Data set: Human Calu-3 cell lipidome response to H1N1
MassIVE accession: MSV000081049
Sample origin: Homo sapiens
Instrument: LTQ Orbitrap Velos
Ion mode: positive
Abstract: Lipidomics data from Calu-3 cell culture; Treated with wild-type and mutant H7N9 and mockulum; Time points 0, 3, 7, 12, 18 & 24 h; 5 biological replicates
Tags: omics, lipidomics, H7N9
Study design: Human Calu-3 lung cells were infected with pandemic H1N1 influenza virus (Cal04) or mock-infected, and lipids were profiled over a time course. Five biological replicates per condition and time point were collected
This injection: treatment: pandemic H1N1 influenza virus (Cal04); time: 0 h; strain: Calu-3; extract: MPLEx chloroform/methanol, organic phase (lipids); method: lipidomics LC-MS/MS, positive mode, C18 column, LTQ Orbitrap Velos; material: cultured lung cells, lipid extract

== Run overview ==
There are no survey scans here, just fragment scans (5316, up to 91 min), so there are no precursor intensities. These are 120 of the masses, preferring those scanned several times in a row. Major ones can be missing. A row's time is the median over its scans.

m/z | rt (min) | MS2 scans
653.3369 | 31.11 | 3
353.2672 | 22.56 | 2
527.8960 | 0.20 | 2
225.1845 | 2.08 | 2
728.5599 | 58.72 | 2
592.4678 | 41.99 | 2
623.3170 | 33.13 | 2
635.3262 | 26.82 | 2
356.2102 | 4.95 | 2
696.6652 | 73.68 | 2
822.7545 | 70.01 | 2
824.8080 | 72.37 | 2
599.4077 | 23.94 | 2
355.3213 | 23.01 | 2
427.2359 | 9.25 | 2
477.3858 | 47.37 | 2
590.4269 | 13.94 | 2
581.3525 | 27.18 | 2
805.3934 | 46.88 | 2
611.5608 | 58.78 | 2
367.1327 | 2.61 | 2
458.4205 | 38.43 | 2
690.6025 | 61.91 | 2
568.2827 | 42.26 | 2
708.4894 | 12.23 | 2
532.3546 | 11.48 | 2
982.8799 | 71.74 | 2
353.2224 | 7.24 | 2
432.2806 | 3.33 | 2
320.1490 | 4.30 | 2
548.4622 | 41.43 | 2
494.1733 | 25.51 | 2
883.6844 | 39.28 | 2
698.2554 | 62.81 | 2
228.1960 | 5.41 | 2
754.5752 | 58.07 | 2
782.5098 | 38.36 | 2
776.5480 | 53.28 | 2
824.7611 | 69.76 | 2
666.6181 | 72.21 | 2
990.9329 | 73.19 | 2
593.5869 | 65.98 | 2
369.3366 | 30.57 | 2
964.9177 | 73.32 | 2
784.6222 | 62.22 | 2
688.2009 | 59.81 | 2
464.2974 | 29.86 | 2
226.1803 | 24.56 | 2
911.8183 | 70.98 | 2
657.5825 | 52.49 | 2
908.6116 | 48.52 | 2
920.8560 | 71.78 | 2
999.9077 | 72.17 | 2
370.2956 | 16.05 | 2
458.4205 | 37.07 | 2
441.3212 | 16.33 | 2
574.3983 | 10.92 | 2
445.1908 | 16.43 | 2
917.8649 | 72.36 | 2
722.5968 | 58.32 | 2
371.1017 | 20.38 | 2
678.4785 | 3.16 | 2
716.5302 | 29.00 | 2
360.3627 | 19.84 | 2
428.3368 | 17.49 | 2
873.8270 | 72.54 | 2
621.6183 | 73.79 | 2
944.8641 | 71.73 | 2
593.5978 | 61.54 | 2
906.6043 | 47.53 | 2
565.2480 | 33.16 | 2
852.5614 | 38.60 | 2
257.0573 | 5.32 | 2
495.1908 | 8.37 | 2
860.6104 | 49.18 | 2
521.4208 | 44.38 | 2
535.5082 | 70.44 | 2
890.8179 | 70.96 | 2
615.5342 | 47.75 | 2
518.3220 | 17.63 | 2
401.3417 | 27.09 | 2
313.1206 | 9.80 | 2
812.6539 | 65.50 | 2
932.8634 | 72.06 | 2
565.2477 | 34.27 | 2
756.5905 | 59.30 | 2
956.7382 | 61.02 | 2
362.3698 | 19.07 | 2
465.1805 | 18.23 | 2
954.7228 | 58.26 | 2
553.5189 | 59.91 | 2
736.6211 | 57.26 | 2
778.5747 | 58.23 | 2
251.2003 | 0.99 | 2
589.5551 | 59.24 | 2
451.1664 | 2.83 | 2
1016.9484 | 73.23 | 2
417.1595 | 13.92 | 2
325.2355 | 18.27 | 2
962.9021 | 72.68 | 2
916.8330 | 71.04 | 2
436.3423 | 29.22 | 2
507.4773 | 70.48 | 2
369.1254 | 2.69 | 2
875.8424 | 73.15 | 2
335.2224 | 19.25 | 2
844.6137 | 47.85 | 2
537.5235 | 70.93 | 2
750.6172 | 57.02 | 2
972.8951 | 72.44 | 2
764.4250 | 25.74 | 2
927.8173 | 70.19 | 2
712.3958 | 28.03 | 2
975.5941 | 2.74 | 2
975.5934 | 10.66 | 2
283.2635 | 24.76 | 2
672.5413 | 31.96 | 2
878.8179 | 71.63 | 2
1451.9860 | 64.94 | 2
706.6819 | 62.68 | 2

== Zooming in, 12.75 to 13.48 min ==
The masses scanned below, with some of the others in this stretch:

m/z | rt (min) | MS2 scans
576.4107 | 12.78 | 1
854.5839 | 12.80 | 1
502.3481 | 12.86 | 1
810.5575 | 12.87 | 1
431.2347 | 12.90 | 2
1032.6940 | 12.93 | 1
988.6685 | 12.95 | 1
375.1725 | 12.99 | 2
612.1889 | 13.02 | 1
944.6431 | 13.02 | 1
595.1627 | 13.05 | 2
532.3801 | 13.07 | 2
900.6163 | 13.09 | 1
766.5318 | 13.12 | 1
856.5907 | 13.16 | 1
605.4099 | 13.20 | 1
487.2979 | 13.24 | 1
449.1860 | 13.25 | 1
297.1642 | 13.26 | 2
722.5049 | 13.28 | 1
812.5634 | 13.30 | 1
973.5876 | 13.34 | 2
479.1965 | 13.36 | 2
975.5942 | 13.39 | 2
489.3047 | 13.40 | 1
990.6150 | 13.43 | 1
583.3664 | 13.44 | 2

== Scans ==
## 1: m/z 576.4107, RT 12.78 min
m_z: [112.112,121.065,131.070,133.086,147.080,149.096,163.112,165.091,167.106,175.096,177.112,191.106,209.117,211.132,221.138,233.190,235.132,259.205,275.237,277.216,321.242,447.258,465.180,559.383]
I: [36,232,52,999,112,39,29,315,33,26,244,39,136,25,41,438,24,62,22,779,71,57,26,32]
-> [M+NH4]+ of C30H54O9; best candidate, uncertain: Anapoe-X-114, CC(C)(C)CC(C)(C)c1ccc(OCCOCCOCCOCCOCCOCCOCCOCCO)cc1. Likely class: Benzene and substituted derivatives.
Structure candidates for C30H54O9 [M+NH4]+, most likely first:
- 61% Anapoe-X-114, CC(C)(C)CC(C)(C)c1ccc(OCCOCCOCCOCCOCCOCCOCCOCCO)cc1
- 39% none of these
Peaks:
- 447.258 C22H39O9+
- 277.216 C18H29O2+
- 259.205 C18H27O+
- 233.190 C16H25O+
- 221.138 C10H21O5+
- 209.117 C12H17O3+
- 177.112 C8H17O4+
- 165.091 C10H13O2+
- 147.080 C10H11O+
- 133.086 C6H13O3+
- 131.070 C6H11O3+
- 121.065 C8H9O+

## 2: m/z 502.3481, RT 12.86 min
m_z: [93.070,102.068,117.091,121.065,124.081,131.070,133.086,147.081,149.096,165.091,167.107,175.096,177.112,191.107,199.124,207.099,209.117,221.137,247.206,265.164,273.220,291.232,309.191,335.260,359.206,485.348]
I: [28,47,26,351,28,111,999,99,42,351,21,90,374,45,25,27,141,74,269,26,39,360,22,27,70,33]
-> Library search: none. No formula scored well. Fragments with one fitting formula: 133.086 C6H13O3+, 131.070 C6H11O3+, 121.065 C8H9O+. Possible markers: 133.086 (polyethylene glycol unit).

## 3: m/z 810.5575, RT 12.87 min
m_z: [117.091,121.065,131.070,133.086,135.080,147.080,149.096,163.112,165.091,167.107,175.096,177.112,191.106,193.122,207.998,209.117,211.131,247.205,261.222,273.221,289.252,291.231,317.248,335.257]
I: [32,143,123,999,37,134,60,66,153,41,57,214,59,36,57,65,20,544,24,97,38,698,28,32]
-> [M+NH4]+ of C41H76O14; a weak lead is CCCCCCCCCc1ccc(OCCOCCOCCOCCOCCOCCOCCOCCOCCOCCOCCOCCOCCO)cc1 or something close to it. Likely class: Phenol ethers.
Structure candidates for C41H76O14 [M+NH4]+, most likely first:
- 38% CCCCCCCCCc1ccc(OCCOCCOCCOCCOCCOCCOCCOCCOCCOCCOCCOCCOCCO)cc1
- 6% CCC(C)CCC(CC)c1ccc(OCCOCCOCCOCCOCCOCCOCCOCCOCCOCCOCCOCCOCCO)cc1
- 5% CCCCCCC(C)(C)c1ccc(OCCOCCOCCOCCOCCOCCOCCOCCOCCOCCOCCOCCOCCO)cc1
- 4% CCCCCC(C)(CC)c1ccc(OCCOCCOCCOCCOCCOCCOCCOCCOCCOCCOCCOCCOCCO)cc1
- 47% none of these
Peaks:
- 291.231 C19H31O2+
- 273.221 C19H29O+
- 247.205 C17H27O+
- 209.117 C12H17O3+
- 191.106 C12H15O2+
- 177.112 C8H17O4+
- 175.096 C8H15O4+
- 167.107 C10H15O2+
- 165.091 C10H13O2+
- 163.112 C11H15O+
- 149.096 C10H13O+
- 147.080 C10H11O+
- 133.086 C6H13O3+
- 131.070 C6H11O3+
- 121.065 C8H9O+

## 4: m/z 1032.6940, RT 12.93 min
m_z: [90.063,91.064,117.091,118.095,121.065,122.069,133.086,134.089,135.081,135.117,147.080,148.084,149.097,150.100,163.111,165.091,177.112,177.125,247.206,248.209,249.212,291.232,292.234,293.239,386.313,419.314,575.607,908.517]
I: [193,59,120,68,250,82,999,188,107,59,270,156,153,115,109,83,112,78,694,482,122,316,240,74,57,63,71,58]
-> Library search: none. No formula scored well. Fragments with one fitting formula: 165.091 C10H13O2+, 149.097 C10H13O+, 135.117 C10H15+, 135.081 C9H11O+, 133.086 C6H13O3+, 121.065 C8H9O+, 117.091 C6H13O2+. Possible markers: 133.086 (polyethylene glycol unit).

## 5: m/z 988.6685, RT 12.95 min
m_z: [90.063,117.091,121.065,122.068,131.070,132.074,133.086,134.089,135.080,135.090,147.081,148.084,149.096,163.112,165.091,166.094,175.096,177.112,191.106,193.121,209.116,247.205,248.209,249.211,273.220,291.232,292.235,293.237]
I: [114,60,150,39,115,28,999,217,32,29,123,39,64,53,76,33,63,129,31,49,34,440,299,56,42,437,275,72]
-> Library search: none. No formula scored well. Fragments with one fitting formula: 163.112 C11H15O+, 149.096 C10H13O+, 133.086 C6H13O3+, 121.065 C8H9O+, 117.091 C6H13O2+. Possible markers: 133.086 (polyethylene glycol unit).

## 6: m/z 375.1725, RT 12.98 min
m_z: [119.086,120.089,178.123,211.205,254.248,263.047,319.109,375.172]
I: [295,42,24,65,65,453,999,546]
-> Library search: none. No formula scored well. Losses from the precursor: C4H8 to 319.109. Fragments with one fitting formula: 119.086 C9H11+.

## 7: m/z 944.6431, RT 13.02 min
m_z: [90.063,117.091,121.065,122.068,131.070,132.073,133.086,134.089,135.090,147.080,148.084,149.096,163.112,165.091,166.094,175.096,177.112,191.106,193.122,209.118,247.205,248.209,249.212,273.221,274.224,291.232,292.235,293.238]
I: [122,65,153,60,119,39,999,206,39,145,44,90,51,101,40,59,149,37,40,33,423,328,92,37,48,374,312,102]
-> Tentative composition C47H92NO17+. The selected precursor is its M+2 isotope peak.

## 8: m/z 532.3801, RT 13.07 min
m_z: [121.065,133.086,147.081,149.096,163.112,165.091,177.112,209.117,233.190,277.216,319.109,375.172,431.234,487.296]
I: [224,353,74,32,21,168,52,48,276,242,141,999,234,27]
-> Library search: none. No formula scored well. Fragments with one fitting formula: 133.086 C6H13O3+, 121.065 C8H9O+. Possible markers: 133.086 (polyethylene glycol unit).

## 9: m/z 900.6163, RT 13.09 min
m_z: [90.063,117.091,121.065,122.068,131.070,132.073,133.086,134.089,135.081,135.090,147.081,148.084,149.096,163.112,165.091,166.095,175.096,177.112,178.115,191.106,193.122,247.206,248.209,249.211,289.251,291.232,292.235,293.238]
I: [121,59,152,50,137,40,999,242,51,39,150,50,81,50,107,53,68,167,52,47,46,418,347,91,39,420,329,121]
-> Tentative composition C45H88NO16+. The selected precursor is its M+2 isotope peak.

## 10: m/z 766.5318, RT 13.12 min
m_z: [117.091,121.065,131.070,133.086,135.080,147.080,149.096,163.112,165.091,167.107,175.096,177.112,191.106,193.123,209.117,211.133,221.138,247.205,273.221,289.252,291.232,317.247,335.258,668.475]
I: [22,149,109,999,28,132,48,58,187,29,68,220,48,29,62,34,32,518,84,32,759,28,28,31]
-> [M+NH4]+ of C39H72O13; a weak lead is CCCCCCCCCc1ccc(OCCOCCOCCOCCOCCOCCOCCOCCOCCOCCOCCOCCO)cc1 or something close to it. Likely class: Phenol ethers.
Structure candidates for C39H72O13 [M+NH4]+, most likely first:
- 36% CCCCCCCCCc1ccc(OCCOCCOCCOCCOCCOCCOCCOCCOCCOCCOCCOCCO)cc1
- 4% CCC(C)CCC(CC)c1ccc(OCCOCCOCCOCCOCCOCCOCCOCCOCCOCCOCCOCCO)cc1
- 3% CCCCCCC(C)(C)c1ccc(OCCOCCOCCOCCOCCOCCOCCOCCOCCOCCOCCOCCO)cc1
- 57% none of these
Peaks:
- 291.232 C19H31O2+
- 273.221 C19H29O+
- 247.205 C17H27O+
- 209.117 C12H17O3+
- 191.106 C12H15O2+
- 177.112 C8H17O4+
- 175.096 C8H15O4+
- 165.091 C10H13O2+
- 163.112 C11H15O+
- 149.096 C10H13O+
- 147.080 C10H11O+
- 133.086 C6H13O3+
- 131.070 C6H11O3+
- 121.065 C8H9O+

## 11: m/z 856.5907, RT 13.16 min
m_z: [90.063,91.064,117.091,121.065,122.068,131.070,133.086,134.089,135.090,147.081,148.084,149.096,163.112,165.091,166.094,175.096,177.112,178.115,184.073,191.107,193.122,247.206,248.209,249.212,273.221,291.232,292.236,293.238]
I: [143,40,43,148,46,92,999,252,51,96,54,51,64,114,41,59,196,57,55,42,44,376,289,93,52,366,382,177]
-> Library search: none. No formula scored well. Fragments with one fitting formula: 163.112 C11H15O+, 149.096 C10H13O+, 133.086 C6H13O3+, 131.070 C6H11O3+, 121.065 C8H9O+. Possible markers: 133.086 (polyethylene glycol unit).

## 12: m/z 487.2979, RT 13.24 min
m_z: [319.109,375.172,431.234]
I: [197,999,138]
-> C29H44O4P+; most likely C29H43O4P as [M+H]+. No structure assigned. Likely class: Organic phosphoric acids and derivatives.
Structure candidates for C29H43O4P [M+H]+, most likely first:
- 48% CC(C)(C)c1cc2c(c(C(C)(C)C)c1)OP(=O)(O)Oc1c(cc(C(C)(C)C)cc1C(C)(C)C)C2
- 4% CC(C)(C)c1ccc2c(C(C)(C)C)c1Cc1c(C(C)(C)C)ccc(c1C(C)(C)C)OP(=O)(O)O2
- 4% COP1(=O)Oc2c(cc(C(C)(C)C)cc2C(C)(C)C)-c2cc(C(C)(C)C)cc(C(C)(C)C)c2O1
- 4% CC(C)(C)c1cc2c(c(C(C)(C)C)c1)Cc1c(cc(C(C)(C)C)cc1C(C)(C)C)OP(=O)(O)O2
- 40% none of these
Peaks:
- 431.234 C25H36O4P+
- 375.172 C21H28O4P+
- 319.109 C17H20O4P+

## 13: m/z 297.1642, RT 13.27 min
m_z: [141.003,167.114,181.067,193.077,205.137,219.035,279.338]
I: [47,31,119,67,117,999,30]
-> Composition C23H21+; not identified further. This scan alone may not settle the call. Much of the strong signal is not assigned to this ion.

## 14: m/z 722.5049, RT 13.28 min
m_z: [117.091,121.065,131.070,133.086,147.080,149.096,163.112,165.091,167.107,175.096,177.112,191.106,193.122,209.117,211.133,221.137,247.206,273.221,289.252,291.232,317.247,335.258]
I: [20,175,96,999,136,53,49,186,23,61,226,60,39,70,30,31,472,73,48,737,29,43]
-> [M+NH4]+ of C37H68O12; a weak lead is CCCCCCCCCc1ccc(OCCOCCOCCOCCOCCOCCOCCOCCOCCOCCOCCO)cc1 or something close to it. Likely class: Phenol ethers.
Structure candidates for C37H68O12 [M+NH4]+, most likely first:
- 22% CCCCCCCCCc1ccc(OCCOCCOCCOCCOCCOCCOCCOCCOCCOCCOCCO)cc1
- 5% CCCCCCC(C)(C)c1ccc(OCCOCCOCCOCCOCCOCCOCCOCCOCCOCCOCCO)cc1
- 5% CCC(C)CCC(CC)c1ccc(OCCOCCOCCOCCOCCOCCOCCOCCOCCOCCOCCO)cc1
- 4% CCCCCC(C)(CC)c1ccc(OCCOCCOCCOCCOCCOCCOCCOCCOCCOCCOCCO)cc1
- 64% none of these
Peaks:
- 335.258 C21H35O3+
- 291.232 C19H31O2+
- 289.252 C20H33O+
- 273.221 C19H29O+
- 247.206 C17H27O+
- 209.117 C12H17O3+
- 191.106 C12H15O2+
- 177.112 C8H17O4+
- 175.096 C8H15O4+
- 165.091 C10H13O2+
- 163.112 C11H15O+
- 149.096 C10H13O+
- 147.080 C10H11O+
- 133.086 C6H13O3+
- 131.070 C6H11O3+
- 121.065 C8H9O+

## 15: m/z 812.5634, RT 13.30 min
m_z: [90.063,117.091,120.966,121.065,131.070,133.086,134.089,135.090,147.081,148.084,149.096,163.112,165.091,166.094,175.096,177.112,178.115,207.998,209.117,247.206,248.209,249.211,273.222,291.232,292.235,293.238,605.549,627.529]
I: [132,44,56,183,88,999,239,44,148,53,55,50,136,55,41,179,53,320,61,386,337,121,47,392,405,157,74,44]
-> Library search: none. No formula scored well. Fragments with one fitting formula: 163.112 C11H15O+, 149.096 C10H13O+, 133.086 C6H13O3+, 131.070 C6H11O3+, 121.065 C8H9O+. Possible markers: 133.086 (polyethylene glycol unit).

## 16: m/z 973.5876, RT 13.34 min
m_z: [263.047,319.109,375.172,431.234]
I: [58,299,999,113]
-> Tentative composition C58H87O8P2+.
Peaks:
- 375.172 C21H28O4P+
- 319.109 C17H20O4P+
- 263.047 C13H12O4P+

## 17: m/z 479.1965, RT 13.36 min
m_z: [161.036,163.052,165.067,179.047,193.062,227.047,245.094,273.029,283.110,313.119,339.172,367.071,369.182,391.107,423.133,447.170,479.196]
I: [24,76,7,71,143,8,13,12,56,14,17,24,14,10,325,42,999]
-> Tentative composition C21H37O8P2+.
Peaks:
- 479.196 C21H37O8P2+ precursor
- 447.170 C20H33O7P2+
- 423.133 C17H29O8P2+
- 369.182 C19H30O5P+
- 367.071 C13H21O8P2+
- 339.172 C18H28O4P+
- 313.119 C15H22O5P+
- 283.110 C14H20O4P+
- 245.094 C11H18O4P+
- 193.062 C7H14O4P+
- 179.047 C6H12O4P+
- 163.052 C6H12O3P+
- 161.036 C6H10O3P+

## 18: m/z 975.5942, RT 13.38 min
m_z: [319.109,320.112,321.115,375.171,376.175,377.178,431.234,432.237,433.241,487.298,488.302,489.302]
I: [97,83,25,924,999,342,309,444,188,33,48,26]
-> Tentative composition C58H87O8P2+. The selected precursor is its M+2 isotope peak.

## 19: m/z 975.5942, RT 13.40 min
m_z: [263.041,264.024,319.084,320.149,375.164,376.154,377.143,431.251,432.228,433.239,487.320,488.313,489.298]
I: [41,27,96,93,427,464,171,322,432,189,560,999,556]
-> Tentative composition C58H87O8P2+. The selected precursor is its M+2 isotope peak.

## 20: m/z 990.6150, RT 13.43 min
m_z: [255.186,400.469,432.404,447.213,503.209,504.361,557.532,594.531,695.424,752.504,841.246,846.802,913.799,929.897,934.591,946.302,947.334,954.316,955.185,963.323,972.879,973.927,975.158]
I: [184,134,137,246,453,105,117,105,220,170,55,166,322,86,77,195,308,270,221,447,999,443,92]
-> Tentative composition C58H90NO8P2+. Another ion of the same compound would help confirm this.

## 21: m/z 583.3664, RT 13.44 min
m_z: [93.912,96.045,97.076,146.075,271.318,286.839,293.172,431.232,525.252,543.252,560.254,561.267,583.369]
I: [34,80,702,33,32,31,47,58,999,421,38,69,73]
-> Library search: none. No formula scored well. Fragments with one fitting formula: 97.076 C5H9N2+, 96.045 C5H6NO+.

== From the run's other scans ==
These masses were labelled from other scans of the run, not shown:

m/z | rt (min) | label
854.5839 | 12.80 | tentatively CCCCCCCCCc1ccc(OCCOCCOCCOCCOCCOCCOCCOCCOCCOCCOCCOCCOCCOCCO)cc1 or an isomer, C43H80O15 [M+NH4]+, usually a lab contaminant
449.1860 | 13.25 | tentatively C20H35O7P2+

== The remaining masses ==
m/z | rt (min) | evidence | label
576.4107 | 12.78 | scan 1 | tentatively Anapoe-X-114, C30H54O9 [M+NH4]+, usually a lab contaminant
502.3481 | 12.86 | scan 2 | unassigned
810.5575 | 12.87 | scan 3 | tentatively CCCCCCCCCc1ccc(OCCOCCOCCOCCOCCOCCOCCOCCOCCOCCOCCOCCOCCO)cc1 or an isomer, C41H76O14 [M+NH4]+, usually a lab contaminant
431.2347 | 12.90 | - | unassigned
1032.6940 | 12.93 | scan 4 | unassigned
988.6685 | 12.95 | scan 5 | unassigned
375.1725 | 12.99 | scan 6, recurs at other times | unassigned (perhaps background, or a peak's tail)
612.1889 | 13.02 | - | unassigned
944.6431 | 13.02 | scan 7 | perhaps an isotope peak of C47H92NO17+
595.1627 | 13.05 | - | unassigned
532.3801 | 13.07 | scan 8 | unassigned
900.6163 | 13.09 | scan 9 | perhaps an isotope peak of C45H88NO16+
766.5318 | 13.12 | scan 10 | tentatively CCCCCCCCCc1ccc(OCCOCCOCCOCCOCCOCCOCCOCCOCCOCCOCCOCCO)cc1 or an isomer, C39H72O13 [M+NH4]+, usually a lab contaminant
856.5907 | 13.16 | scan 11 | unassigned
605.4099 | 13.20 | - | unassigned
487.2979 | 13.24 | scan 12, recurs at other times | probably C29H43O4P [M+H]+ (perhaps background, or a peak's tail)
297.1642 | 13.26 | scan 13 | probably C23H21+ (the spectrum may be mixed)
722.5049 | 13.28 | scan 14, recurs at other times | tentatively CCCCCCCCCc1ccc(OCCOCCOCCOCCOCCOCCOCCOCCOCCOCCOCCO)cc1 or an isomer, C37H68O12 [M+NH4]+, usually a lab contaminant (perhaps background, or a peak's tail)
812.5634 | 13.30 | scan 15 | unassigned
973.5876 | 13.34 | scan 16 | tentatively C58H87O8P2+
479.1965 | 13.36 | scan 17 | tentatively C21H37O8P2+
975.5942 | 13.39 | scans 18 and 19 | perhaps an isotope peak of C58H87O8P2+
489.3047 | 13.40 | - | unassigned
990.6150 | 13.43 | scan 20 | tentatively C58H90NO8P2+
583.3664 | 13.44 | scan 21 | unassigned